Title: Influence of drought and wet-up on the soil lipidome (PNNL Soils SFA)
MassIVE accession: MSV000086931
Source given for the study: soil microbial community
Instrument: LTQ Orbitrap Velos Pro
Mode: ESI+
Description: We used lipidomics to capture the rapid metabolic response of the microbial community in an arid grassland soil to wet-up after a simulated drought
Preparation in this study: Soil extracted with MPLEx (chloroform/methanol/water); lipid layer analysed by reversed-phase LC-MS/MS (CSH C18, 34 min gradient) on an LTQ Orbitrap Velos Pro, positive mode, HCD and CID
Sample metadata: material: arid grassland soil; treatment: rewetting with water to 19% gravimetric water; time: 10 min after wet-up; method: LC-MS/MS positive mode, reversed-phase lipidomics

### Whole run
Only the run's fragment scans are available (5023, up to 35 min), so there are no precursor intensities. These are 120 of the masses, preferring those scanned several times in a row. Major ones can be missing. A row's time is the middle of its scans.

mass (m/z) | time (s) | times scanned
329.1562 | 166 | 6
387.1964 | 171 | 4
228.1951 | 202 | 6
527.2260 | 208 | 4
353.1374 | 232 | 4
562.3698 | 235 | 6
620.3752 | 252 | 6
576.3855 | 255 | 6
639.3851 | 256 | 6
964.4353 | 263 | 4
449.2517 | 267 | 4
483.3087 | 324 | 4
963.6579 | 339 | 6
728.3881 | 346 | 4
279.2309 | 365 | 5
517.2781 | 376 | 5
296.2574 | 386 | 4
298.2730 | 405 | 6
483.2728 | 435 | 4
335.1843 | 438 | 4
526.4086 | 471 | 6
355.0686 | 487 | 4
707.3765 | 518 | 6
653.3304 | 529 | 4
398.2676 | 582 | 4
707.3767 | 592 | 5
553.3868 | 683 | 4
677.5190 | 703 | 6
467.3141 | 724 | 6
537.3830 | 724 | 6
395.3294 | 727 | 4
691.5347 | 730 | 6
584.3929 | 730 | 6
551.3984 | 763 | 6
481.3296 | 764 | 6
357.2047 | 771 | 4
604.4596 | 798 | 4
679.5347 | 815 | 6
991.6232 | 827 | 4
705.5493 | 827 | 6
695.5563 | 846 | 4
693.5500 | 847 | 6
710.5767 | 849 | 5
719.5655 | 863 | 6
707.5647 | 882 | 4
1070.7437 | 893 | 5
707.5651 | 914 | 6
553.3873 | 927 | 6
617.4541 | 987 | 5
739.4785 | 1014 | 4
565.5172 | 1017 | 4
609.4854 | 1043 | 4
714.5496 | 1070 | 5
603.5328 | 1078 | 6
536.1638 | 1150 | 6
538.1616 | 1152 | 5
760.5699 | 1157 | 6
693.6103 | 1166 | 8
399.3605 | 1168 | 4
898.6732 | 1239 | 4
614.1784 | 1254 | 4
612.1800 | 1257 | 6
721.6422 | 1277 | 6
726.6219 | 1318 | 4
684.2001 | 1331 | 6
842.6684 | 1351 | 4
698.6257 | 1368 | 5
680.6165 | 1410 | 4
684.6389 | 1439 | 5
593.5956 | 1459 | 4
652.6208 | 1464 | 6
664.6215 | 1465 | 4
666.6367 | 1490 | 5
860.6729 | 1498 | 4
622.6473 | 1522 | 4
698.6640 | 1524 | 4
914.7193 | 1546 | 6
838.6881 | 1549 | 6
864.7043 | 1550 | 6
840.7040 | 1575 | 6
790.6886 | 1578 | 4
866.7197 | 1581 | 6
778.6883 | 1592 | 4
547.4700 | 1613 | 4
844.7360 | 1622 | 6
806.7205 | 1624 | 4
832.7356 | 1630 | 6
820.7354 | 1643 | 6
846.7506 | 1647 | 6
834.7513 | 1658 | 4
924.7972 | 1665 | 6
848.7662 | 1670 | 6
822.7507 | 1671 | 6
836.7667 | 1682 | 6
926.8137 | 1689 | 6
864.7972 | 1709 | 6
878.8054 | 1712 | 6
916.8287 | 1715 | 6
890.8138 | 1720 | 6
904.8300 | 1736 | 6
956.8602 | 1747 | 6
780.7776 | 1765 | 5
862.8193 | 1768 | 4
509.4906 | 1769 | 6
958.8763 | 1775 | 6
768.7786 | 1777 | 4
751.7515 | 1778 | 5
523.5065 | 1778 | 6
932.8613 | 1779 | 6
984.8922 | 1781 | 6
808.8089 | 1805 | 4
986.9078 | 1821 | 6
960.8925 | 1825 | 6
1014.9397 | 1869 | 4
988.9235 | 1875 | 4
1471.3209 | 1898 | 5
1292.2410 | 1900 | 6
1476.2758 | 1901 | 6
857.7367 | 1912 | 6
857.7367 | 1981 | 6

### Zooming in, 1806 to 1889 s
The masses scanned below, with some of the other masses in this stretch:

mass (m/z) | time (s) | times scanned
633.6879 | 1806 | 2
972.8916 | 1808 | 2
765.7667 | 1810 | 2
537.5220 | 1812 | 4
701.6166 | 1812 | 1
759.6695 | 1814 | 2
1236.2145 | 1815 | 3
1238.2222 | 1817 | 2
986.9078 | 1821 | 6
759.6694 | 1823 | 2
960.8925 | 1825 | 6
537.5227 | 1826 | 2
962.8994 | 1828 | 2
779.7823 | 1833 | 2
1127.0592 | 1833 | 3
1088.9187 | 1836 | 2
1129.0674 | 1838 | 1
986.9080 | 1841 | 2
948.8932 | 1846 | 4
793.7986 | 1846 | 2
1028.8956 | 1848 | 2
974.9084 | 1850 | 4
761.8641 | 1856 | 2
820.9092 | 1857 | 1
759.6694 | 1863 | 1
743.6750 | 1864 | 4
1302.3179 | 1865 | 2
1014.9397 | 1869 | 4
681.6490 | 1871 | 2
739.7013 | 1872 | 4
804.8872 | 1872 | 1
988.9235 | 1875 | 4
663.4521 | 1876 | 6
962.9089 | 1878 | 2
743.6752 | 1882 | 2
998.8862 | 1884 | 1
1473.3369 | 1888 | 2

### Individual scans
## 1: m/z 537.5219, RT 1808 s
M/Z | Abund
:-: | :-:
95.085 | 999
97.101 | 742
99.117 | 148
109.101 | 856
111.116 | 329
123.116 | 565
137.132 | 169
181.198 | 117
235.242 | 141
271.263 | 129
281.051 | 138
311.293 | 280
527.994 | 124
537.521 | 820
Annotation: Formula candidates: C35H69O3+, score 0.81. Top candidate: [M+H]+ of C35H68O3. Under C35H69O3+: fragments: 311.293 C20H39O2+, 271.263 C17H35O2+, 137.132 C10H17+, 123.116 C9H15+, 111.116 C8H15+, 109.101 C8H13+, 99.117 C7H15+, 97.101 C7H13+, 95.085 C7H11+.

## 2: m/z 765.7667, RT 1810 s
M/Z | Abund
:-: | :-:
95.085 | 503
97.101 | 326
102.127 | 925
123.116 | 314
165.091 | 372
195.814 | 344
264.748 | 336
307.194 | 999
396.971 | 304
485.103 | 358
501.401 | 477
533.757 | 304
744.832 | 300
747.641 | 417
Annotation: Tentative composition C50H101O4+. A better scan would help confirm this.

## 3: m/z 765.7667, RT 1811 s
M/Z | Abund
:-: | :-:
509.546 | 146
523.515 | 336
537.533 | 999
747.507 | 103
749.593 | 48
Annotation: Tentative composition C50H101O4+. A better scan would help confirm this. Much of the strong signal is not assigned to this ion.

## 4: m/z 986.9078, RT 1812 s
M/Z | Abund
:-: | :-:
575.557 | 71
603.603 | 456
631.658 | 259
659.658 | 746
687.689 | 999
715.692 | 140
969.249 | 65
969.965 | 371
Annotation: Tentative composition C63H120NO6+. Estimated probability 0.74.
Annotated peaks:
  715.692 C48H91O3+
  603.603 C41H79O2+

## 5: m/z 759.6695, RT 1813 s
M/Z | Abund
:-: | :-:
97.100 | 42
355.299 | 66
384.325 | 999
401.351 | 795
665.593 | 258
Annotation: Formula candidates: C44H92N2O5P+, score 0.14; C51H87N2O2+, score 0.14.

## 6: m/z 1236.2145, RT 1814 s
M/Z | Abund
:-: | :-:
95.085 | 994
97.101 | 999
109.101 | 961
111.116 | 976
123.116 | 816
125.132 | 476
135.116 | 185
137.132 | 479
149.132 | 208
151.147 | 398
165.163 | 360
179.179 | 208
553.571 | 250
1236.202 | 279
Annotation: Fragments with one fitting formula: 165.163 C12H21+, 151.147 C11H19+, 149.132 C11H17+, 137.132 C10H17+, 135.116 C10H15+, 125.132 C9H17+, 123.116 C9H15+, 111.116 C8H15+, 109.101 C8H13+, 97.101 C7H13+, 95.085 C7H11+.

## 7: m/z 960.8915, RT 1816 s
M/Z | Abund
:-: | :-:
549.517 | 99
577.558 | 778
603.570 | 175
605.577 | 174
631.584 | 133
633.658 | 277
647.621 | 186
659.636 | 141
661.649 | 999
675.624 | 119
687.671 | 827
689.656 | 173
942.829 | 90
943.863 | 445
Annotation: The ion is C61H118NO6+. A better scan would help confirm this.

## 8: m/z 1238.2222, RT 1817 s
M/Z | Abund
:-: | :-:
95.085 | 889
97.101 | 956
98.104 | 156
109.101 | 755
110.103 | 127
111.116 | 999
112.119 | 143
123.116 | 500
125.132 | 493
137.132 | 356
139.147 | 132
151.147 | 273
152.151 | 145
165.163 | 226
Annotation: Fragments with one fitting formula: 165.163 C12H21+, 151.147 C11H19+, 139.147 C10H19+, 137.132 C10H17+, 125.132 C9H17+, 123.116 C9H15+, 111.116 C8H15+, 109.101 C8H13+, 97.101 C7H13+, 95.085 C7H11+.

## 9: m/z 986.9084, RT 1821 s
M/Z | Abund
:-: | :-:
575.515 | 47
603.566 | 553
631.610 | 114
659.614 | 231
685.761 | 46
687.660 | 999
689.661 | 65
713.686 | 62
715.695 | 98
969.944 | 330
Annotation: Tentative composition C63H120NO6+. A better scan would help confirm this. Estimated probability 0.76.
Annotated peaks:
  715.695 C48H91O3+
  687.660 C46H87O3+
  659.614 C40H83O6+
  603.566 C40H75O3+

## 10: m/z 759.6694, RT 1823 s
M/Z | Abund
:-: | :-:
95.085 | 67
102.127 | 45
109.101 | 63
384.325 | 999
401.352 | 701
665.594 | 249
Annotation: Fragments with one fitting formula: 109.101 C8H13+, 95.085 C7H11+. Formula candidates: C51H87N2O2+, score 0.12; C46H87N4O4+, score 0.12.

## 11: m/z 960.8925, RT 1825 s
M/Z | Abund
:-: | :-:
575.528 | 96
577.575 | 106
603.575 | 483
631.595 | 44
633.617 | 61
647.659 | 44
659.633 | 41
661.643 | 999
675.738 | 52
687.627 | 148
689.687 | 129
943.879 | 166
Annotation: Tentative composition C61H118NO6+.

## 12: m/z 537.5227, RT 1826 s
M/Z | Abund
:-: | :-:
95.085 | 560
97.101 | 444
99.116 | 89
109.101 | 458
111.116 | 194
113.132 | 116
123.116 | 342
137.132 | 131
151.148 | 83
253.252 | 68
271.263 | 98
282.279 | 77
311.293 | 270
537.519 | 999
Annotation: Formula candidates: C35H69O3+, score 0.86. Top candidate: [M+H]+ of C35H68O3. Under C35H69O3+: assigned product ions: 311.293 C20H39O2+, 271.263 C17H35O2+, 253.252 C17H33O+, 151.148 C11H19+, 137.132 C10H17+, 123.116 C9H15+, 113.132 C8H17+, 111.116 C8H15+, 109.101 C8H13+, 99.116 C7H15+, 97.101 C7H13+, 95.085 C7H11+.

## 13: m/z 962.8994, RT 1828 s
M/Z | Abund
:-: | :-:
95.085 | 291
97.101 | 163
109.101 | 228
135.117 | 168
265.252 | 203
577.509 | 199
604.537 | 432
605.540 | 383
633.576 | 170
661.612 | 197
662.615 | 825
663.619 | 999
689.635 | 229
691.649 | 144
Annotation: Tentative composition C61H118NO6+. What was isolated is the M+2 isotope of that ion.

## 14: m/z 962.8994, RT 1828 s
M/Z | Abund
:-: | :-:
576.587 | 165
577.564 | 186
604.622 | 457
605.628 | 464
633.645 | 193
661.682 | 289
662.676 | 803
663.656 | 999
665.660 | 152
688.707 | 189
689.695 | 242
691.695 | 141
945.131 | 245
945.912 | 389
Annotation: Tentative composition C61H118NO6+. What was isolated is the M+2 isotope of that ion.

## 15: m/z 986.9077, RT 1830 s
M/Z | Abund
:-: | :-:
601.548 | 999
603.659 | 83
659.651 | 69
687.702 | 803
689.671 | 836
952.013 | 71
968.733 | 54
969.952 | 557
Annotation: Tentative composition C63H120NO6+. A better scan would help confirm this.

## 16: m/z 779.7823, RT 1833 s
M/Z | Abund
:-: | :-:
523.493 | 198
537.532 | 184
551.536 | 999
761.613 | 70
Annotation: Tentative composition C51H103O4+. A better scan would help confirm this. Estimated probability 0.69.
Annotated peaks:
  551.536 C36H71O3+

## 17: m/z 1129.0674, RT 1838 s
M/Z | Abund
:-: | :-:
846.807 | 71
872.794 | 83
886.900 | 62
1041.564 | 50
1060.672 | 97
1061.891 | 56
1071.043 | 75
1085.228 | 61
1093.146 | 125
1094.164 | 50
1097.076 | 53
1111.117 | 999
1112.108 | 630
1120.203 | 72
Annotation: Tentative composition C73H140NO6+. What was isolated is the M+2 isotope of that ion.

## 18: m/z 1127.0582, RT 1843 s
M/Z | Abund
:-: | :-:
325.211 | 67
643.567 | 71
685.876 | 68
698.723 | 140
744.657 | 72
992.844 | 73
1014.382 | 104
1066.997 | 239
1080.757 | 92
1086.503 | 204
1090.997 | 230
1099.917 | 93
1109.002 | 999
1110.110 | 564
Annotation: Tentative composition C73H140NO6+. A better scan would help confirm this.

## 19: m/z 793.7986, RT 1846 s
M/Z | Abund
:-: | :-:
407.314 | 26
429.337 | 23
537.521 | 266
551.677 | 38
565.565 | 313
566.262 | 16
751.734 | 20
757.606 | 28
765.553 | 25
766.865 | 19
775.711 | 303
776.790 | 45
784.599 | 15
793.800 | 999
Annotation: Tentative composition C52H105O4+. A better scan would help confirm this.

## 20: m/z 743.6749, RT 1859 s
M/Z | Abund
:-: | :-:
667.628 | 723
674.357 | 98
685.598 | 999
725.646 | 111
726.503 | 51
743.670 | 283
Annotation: Tentative composition C49H88N2NaO+. A better scan would help confirm this. Estimated probability 0.88.
Annotated peaks:
  743.670 precursor
  685.598 C45H78N2NaO+ (loss of C4H10)

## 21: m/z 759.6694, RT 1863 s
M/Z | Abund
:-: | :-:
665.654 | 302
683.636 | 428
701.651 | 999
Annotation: Formula candidates: C46H87N4O4+, score 0.09.

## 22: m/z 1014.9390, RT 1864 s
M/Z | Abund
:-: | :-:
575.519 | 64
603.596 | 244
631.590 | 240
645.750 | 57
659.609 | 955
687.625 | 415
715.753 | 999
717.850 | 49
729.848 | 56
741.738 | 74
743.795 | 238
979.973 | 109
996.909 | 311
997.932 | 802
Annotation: Tentative composition C65H124NO6+. Estimated probability 0.85.
Annotated peaks:
  997.932 C65H123NO5+•
  996.909 C65H120O6+•
  743.795 C52H103O+
  687.625 C45H83O4+
  631.590 C41H77NO3+•

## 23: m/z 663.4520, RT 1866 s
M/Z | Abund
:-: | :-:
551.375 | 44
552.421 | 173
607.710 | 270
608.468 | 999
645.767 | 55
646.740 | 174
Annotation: The ion is C42H64O4P+. A better scan would help confirm this. Much of the strong signal is not assigned to this ion.

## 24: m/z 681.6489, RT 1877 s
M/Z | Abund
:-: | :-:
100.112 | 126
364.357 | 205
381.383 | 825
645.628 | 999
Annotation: [M+H]+ of C42H84N2O4; a weak lead is CCCCCCC(O)CCCCCCCCCCC(=O)NCCCCCCNC(=O)CCCCCCCCCCC(O)CCCCCC or something close to it. Estimated probability 0.58.
Annotated peaks:
  645.628 C42H81N2O2+ (loss of 2 H2O)
  381.383 C24H49N2O+
  364.357 C24H46NO+
  100.112 C6H14N+

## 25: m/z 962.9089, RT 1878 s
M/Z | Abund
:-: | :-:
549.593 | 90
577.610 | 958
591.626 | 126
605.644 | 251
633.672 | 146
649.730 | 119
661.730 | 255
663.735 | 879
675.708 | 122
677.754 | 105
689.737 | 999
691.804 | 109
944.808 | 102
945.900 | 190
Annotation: Tentative composition C61H120NO6+. Estimated probability 0.74.
Annotated peaks:
  677.754 C47H97O+
  663.735 C46H95O+
  549.593 C38H77O+

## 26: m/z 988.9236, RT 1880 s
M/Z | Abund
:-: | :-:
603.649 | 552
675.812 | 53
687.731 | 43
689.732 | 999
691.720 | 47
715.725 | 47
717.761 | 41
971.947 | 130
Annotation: Tentative composition C63H122NO6+.

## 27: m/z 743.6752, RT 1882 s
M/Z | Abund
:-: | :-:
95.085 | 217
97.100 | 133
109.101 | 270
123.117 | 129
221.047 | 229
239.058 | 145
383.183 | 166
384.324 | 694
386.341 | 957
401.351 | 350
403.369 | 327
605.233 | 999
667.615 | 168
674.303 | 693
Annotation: Fragments with one fitting formula: 123.117 C9H15+, 109.101 C8H13+, 97.100 C7H13+, 95.085 C7H11+.

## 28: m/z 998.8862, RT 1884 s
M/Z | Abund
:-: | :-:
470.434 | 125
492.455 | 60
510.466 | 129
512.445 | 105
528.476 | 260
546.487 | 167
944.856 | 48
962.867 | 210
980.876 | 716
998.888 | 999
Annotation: Mass differences fit H2O to 980.876, 2 H2O to 962.867.

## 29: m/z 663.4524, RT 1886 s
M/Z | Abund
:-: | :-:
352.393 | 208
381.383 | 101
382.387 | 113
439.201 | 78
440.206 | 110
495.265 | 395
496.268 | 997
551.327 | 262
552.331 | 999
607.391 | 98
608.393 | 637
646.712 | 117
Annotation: The ion is C42H64O4P+.

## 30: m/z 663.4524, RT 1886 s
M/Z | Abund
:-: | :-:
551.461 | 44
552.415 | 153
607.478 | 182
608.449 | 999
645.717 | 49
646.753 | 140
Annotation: The ion is C42H64O4P+. A better scan would help confirm this. Much of the strong signal is not assigned to this ion.

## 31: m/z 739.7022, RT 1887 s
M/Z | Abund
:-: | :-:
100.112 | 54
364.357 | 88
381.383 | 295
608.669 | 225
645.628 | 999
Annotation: Formula candidates: C49H91N2O2+, score 0.60. Under C49H91N2O2+: assigned product ions: 645.628 C42H81N2O2+, 608.669 C41H86NO+, 381.383 C24H49N2O+, 364.357 C24H46NO+, 100.112 C6H14N+.

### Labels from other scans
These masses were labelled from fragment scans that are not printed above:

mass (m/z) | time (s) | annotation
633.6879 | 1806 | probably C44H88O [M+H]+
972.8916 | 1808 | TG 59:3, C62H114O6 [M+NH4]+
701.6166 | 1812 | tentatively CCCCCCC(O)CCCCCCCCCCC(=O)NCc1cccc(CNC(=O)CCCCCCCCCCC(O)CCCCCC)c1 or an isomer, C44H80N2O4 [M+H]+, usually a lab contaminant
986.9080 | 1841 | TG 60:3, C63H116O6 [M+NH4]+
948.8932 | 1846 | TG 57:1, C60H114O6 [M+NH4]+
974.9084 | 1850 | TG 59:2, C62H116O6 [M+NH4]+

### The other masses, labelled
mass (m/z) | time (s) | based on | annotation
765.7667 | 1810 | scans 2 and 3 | tentatively C50H101O4+
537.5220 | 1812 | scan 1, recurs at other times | unlabelled (perhaps background, or a peak's tail)
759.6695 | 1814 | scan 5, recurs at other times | unlabelled (perhaps background, or a peak's tail)
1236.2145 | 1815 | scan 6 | unlabelled
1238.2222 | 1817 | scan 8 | unlabelled
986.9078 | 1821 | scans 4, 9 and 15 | tentatively C63H120NO6+
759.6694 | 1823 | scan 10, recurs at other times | unlabelled (perhaps background, or a peak's tail)
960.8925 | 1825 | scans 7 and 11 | probably C61H118NO6+
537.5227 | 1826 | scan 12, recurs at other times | unlabelled (perhaps background, or a peak's tail)
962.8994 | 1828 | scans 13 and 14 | perhaps an isotope peak of C61H118NO6+
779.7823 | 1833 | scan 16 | tentatively C51H103O4+
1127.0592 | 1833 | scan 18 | tentatively C73H140NO6+
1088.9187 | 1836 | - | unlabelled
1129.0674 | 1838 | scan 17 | perhaps an isotope peak of C73H140NO6+
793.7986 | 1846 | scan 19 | tentatively C52H105O4+
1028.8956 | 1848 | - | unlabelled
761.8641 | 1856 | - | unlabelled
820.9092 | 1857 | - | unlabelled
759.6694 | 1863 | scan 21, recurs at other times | unlabelled (perhaps background, or a peak's tail)
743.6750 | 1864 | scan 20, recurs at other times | tentatively C49H88N2NaO+ (perhaps background, or a peak's tail)
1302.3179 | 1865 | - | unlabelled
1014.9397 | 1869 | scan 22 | tentatively C65H124NO6+
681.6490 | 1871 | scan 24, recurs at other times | tentatively CCCCCCC(O)CCCCCCCCCCC(=O)NCCCCCCNC(=O)CCCCCCCCCCC(O)CCCCCC or an isomer, C42H84N2O4 [M+H]+, usually a lab contaminant (perhaps background, or a peak's tail)
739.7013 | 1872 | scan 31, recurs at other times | unlabelled (perhaps background, or a peak's tail)
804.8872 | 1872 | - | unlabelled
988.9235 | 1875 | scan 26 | tentatively C63H122NO6+
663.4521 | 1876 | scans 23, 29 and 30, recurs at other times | probably C42H64O4P+ (the spectrum may be mixed) (perhaps background, or a peak's tail)
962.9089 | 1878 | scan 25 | tentatively C61H120NO6+
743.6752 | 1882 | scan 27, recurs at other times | unlabelled (perhaps background, or a peak's tail)
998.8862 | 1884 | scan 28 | unlabelled
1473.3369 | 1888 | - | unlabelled